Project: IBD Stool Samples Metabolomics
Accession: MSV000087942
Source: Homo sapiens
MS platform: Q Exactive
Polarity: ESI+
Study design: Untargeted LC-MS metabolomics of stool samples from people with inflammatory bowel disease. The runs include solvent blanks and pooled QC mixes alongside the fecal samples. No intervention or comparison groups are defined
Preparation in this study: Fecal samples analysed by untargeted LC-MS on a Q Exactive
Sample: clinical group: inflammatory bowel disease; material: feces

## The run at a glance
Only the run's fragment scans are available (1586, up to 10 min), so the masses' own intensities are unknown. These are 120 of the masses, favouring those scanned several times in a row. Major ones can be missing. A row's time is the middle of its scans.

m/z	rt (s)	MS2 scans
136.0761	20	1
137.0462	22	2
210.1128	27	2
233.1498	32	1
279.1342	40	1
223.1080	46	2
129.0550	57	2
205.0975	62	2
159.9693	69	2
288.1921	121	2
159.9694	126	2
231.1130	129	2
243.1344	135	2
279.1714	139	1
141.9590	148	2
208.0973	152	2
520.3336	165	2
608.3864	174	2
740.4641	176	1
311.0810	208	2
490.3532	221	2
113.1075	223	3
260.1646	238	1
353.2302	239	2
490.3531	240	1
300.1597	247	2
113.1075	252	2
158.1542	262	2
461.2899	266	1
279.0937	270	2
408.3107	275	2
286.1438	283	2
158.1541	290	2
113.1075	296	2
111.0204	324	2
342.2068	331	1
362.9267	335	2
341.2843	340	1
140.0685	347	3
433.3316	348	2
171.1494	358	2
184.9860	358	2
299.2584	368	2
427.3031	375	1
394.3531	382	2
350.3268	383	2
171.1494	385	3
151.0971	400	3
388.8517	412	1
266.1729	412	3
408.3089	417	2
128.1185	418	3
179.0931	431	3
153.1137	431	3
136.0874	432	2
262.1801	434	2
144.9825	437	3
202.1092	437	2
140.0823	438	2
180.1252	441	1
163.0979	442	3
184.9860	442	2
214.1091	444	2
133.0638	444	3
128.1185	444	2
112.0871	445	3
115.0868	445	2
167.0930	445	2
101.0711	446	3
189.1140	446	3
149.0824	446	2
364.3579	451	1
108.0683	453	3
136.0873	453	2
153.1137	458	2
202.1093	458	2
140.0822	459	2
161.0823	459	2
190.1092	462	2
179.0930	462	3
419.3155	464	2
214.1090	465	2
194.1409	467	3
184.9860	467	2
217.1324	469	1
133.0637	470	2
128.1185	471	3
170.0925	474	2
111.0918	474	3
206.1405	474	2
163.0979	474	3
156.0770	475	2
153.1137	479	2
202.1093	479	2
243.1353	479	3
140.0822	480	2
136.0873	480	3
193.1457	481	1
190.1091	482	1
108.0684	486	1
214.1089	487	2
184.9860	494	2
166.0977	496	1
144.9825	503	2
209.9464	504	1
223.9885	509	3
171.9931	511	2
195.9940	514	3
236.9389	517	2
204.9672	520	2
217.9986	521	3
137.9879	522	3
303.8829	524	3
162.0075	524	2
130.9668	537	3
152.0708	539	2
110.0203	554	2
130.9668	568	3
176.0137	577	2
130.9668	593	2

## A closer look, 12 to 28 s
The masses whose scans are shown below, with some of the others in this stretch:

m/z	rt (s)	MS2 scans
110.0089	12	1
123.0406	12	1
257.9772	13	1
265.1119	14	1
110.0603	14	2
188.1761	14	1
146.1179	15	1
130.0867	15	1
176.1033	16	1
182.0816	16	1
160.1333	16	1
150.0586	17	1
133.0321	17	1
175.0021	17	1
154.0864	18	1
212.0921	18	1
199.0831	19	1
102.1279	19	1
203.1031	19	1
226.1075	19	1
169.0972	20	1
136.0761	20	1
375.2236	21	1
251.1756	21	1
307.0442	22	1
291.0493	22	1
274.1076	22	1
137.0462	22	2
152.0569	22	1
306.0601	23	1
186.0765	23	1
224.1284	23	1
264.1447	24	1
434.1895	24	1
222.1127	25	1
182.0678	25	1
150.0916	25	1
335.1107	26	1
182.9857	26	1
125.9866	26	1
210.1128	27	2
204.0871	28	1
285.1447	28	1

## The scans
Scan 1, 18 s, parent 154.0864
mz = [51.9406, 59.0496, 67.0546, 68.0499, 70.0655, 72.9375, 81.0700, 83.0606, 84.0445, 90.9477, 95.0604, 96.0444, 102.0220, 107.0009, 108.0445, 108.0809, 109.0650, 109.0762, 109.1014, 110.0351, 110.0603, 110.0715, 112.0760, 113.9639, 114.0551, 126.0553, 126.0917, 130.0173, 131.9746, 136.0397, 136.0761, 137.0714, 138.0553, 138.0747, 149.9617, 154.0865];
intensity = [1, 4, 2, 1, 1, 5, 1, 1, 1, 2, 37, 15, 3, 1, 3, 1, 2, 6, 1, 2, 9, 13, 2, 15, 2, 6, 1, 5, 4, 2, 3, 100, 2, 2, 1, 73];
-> Fragments: 110.0603 C6H8NO+, 96.0444 C5H6NO+. Best ion formula, uncertain: C8H12NO2+. Some main peaks are unassigned, so the spectrum may be mixed.

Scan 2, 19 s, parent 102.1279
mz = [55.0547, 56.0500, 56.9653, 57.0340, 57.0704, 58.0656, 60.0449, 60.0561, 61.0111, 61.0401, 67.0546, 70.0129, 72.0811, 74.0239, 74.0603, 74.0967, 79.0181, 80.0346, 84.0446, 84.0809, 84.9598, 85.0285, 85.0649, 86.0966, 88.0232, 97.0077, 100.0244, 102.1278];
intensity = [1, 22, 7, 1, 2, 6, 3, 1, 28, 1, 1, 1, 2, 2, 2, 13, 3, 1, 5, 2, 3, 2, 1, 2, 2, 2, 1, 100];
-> Mass differences fit C2H4 to 74.0967. Fragments: 74.0967 C4H12N+, 72.0811 C4H10N+, 58.0656 C3H8N+, 57.0704 C4H9+. The ion is C6H16N+.

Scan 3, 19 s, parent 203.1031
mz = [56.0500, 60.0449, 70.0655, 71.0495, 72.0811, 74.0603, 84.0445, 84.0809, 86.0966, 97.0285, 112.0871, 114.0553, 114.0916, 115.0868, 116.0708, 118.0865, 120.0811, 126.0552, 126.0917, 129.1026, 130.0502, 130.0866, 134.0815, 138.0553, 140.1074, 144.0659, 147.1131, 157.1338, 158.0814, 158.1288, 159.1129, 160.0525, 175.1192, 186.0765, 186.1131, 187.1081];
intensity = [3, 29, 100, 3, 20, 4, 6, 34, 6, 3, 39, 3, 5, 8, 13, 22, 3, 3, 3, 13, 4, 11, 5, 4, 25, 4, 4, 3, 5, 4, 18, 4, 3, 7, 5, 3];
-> Mass differences fit CO2 to 159.1129, C2H2O3 to 129.1026. C8H15N2O4+; most likely C8H14N2O4 as [M+H]+. No structure assigned. (p = 0.87) Likely class: Carboxylic acids and derivatives. A better scan would help confirm this.

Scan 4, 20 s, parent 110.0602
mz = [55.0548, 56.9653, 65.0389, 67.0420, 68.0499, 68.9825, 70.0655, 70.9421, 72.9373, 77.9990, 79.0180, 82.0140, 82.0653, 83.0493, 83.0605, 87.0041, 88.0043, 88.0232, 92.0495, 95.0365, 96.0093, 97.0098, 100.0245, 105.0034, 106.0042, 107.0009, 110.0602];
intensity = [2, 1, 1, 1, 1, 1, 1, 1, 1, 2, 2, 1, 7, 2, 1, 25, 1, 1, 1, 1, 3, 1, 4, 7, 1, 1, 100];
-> Mass differences fit CO to 82.0653. Best ion formula, uncertain: C6H8NO+. A better scan would help confirm this.

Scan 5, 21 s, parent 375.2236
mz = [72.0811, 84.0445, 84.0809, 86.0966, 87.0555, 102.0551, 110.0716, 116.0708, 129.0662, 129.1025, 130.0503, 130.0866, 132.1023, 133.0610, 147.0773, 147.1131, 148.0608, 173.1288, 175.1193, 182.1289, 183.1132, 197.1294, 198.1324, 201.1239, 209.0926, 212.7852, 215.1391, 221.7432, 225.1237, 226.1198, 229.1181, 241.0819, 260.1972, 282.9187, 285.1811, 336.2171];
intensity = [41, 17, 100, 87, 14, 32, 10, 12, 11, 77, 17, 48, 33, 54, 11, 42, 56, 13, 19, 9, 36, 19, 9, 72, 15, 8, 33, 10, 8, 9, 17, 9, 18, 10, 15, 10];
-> Fragments: 86.0966 C5H12N+, 84.0809 C5H10N+. Tentatively aspartylisoleucyllysine, CCC(C)C(NC(=O)C(N)CC(=O)O)C(=O)NC(CCCCN)C(=O)O or a related isomer (C16H30N4O6, [M+H]+). (p = 0.51) Likely class: Polypeptides.

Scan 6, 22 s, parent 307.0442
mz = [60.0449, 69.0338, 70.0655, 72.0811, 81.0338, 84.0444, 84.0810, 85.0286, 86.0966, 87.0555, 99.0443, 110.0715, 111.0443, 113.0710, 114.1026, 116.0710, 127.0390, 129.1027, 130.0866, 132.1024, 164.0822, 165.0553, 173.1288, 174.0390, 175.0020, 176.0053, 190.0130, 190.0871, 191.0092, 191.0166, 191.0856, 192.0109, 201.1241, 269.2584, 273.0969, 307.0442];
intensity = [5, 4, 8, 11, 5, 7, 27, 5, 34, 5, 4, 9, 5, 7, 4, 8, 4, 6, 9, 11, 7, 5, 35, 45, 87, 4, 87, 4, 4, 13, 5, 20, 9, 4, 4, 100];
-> Mass differences fit C5H8O4 to 175.0020. Likely Inosine, O=c1nc[nH]c2c1ncn2C1OC(CO)C(O)C1O (C10H12N4O5, [M+K]+). (p = 0.72) Likely class: Purine nucleosides. Another ion of the same compound would help confirm this.

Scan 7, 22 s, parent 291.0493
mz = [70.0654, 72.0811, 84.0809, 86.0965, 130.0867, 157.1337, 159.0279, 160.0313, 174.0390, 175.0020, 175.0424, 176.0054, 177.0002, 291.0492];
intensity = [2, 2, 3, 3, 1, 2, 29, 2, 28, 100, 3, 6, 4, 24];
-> Tentatively Deoxyinosine, O=c1[nH]cnc2c1ncn2C1CC(O)C(CO)O1 or a related isomer (C10H12N4O4, [M+K]+). Another ion of the same compound would help confirm this. (p = 0.62)

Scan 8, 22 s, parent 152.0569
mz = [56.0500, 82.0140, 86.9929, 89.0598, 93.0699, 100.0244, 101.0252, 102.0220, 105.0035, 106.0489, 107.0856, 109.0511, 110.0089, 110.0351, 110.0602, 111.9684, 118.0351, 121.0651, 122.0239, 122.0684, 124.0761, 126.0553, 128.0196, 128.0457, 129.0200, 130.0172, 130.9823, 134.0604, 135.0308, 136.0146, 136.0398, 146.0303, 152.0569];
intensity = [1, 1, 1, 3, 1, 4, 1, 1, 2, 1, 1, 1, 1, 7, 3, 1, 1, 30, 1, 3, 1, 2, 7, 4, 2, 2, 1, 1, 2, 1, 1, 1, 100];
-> Fragments: 135.0308 C5H3N4O+, 110.0351 C4H4N3O+. The ion is C5H6N5O+.

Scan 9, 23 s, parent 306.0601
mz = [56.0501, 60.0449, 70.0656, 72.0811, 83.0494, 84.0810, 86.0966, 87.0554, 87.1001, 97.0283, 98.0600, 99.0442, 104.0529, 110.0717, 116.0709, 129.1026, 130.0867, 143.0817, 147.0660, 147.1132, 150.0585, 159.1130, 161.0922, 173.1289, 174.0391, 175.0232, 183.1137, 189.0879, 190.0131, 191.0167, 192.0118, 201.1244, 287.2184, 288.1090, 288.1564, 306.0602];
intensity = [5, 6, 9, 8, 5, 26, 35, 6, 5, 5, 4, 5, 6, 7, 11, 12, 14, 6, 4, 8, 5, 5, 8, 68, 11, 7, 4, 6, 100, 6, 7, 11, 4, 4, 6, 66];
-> C10H13KN5O4+; most likely C10H13N5O4 as [M+K]+. No structure assigned. Another ion of the same compound would help confirm this. (p = 0.88)

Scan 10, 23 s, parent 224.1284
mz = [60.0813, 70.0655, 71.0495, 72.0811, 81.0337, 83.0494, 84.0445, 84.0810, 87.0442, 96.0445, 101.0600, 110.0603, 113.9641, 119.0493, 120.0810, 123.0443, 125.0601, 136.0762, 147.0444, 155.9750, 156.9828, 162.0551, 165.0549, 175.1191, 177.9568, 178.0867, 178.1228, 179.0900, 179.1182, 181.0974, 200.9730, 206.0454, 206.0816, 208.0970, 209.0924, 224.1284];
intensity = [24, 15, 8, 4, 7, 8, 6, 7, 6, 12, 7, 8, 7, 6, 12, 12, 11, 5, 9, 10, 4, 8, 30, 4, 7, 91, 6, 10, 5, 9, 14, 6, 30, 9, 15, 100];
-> Mass differences fit C2H6O to 178.0867, C3H9N to 165.0549. Assigned product ions: 178.0867 C10H12NO2+, 165.0549 C9H9O3+, 70.0655 C4H8N+, 60.0813 C3H10N+. Best ion formula, uncertain: C12H18NO3+. (p = 0.81)

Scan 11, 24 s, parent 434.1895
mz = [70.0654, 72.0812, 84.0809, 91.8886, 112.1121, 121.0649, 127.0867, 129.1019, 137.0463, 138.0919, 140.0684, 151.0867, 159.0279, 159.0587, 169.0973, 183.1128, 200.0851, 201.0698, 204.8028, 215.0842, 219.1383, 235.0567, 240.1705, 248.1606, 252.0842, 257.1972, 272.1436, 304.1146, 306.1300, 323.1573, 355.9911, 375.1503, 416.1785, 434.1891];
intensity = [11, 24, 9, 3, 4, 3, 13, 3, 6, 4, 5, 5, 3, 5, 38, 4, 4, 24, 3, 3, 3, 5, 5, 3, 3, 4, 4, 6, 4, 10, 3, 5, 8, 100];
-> Mass differences fit H2O to 416.1785. Fragment formulas: 169.0973 C8H13N2O2+, 127.0867 C6H11N2O+, 72.0812 C4H10N+, 70.0654 C4H8N+. C17H32N5O4S2+; most likely C17H31N5O4S2 as [M+H]+. No structure assigned. (p = 0.83) Likely class: Carboxylic acids and derivatives.

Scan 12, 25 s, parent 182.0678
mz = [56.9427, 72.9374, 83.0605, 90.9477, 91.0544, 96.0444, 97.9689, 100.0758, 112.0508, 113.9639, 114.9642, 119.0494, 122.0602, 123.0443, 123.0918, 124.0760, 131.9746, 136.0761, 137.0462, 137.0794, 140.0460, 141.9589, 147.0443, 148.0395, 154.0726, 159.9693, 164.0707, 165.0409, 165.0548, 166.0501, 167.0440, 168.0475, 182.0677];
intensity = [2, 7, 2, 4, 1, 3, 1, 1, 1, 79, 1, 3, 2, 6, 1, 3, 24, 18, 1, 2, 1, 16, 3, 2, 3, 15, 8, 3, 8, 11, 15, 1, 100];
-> Best ion formula, uncertain: C6H8N5O2+. A better scan would help confirm this. Some main peaks are unassigned, so the spectrum may be mixed.

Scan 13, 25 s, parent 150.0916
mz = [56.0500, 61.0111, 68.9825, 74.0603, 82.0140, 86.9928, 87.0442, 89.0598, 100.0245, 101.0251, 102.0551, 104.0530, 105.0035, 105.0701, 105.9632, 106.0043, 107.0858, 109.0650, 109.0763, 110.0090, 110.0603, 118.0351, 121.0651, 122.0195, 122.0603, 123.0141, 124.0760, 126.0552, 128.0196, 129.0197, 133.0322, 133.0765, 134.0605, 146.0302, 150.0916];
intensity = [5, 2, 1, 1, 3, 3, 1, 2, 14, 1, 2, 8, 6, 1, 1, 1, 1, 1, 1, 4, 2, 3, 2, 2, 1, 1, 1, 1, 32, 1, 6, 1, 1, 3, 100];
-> Best ion formula, uncertain: C9H12NO+. Another ion of the same compound would help confirm this.

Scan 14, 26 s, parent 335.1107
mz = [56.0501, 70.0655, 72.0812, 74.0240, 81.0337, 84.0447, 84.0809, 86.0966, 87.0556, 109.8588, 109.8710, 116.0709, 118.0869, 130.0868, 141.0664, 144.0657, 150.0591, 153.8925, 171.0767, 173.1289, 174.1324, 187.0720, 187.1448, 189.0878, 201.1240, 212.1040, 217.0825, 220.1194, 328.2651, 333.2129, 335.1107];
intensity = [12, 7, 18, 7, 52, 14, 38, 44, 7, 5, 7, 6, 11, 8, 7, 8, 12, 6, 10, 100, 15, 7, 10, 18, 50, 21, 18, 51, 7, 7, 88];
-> Low-mass fragments fit 173.1289 C8H17N2O2+, 86.0966 C5H12N+, 84.0809 C5H10N+, 81.0337 C5H5O+, 72.0812 C4H10N+. Often a marker: 86.0966 (leucine or isoleucine immonium), 84.0809 (lysine or pipecolate immonium); isomers are possible. Formula: undetermined. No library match.

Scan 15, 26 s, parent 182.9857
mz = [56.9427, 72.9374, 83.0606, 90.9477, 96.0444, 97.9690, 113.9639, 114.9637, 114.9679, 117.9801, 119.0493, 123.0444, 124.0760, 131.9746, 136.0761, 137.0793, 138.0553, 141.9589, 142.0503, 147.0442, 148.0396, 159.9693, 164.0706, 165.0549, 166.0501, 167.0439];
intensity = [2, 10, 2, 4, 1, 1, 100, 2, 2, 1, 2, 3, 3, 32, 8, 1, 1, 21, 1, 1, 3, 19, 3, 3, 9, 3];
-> Reads as inorganic or metal-containing ion. (p = 0.80)

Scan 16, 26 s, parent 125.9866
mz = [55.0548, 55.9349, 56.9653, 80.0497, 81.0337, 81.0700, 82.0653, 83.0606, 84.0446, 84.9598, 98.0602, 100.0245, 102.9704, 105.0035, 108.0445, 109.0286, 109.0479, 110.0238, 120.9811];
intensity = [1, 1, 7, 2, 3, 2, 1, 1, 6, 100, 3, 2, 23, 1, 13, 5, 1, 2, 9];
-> Probably not a sample metabolite as such: calcium adduct ion, CaC3H4NO2+. (p = 0.65)

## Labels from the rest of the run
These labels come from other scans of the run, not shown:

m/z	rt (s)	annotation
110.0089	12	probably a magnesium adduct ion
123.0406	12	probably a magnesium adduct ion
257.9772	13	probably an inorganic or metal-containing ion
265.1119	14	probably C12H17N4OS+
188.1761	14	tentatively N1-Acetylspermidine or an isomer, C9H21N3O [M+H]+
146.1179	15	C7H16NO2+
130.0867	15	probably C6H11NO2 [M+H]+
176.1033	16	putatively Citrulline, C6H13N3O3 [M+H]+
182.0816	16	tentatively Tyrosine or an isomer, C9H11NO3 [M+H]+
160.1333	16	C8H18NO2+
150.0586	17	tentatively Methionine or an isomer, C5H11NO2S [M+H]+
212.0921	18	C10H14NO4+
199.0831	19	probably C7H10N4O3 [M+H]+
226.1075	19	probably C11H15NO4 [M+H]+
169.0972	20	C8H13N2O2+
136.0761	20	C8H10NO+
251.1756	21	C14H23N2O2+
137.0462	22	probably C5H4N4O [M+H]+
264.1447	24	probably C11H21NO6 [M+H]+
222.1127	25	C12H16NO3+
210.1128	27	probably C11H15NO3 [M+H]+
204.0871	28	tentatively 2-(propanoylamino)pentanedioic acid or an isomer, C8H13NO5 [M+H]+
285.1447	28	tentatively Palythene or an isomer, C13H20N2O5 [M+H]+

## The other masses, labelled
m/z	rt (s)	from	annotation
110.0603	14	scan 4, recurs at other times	tentatively C6H8NO+ (perhaps background, or a peak's tail)
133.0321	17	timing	probably [M+H-NH3]+ of the molecule that gives 150.0586 (tentatively Methionine or an isomer)
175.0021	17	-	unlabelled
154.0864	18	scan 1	tentatively C8H12NO2+ (the spectrum may be mixed)
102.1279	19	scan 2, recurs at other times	probably C6H16N+ (perhaps background, or a peak's tail)
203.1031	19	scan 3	probably C8H14N2O4 [M+H]+
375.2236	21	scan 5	tentatively aspartylisoleucyllysine or an isomer, C16H30N4O6 [M+H]+
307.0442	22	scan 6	likely Inosine, C10H12N4O5 [M+K]+
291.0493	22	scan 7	tentatively Deoxyinosine or an isomer, C10H12N4O4 [M+K]+
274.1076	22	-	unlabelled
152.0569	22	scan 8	probably C5H6N5O+
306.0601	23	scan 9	probably C10H13N5O4 [M+K]+
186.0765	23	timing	probably [M+H-NH3]+ of the molecule that gives 203.1031 (C8H14N2O4)
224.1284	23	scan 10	tentatively C12H18NO3+
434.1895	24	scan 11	probably C17H31N5O4S2 [M+H]+
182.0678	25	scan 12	tentatively C6H8N5O2+ (the spectrum may be mixed)
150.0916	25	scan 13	tentatively C9H12NO+
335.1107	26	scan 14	unlabelled
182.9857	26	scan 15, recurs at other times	probably an inorganic or metal-containing ion (perhaps background, or a peak's tail)
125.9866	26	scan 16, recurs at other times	probably a calcium adduct ion (perhaps background, or a peak's tail)

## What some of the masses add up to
- At 17 s, 2 masses probably come from one molecule, tentatively Methionine or an isomer (C5H11NO2S): 150.0586 [M+H]+ and 133.0321 [M+H-NH3]+.
- At 19 s, 2 masses probably come from one molecule, C8H14N2O4: 203.1031 [M+H]+ and 186.0765 [M+H-NH3]+.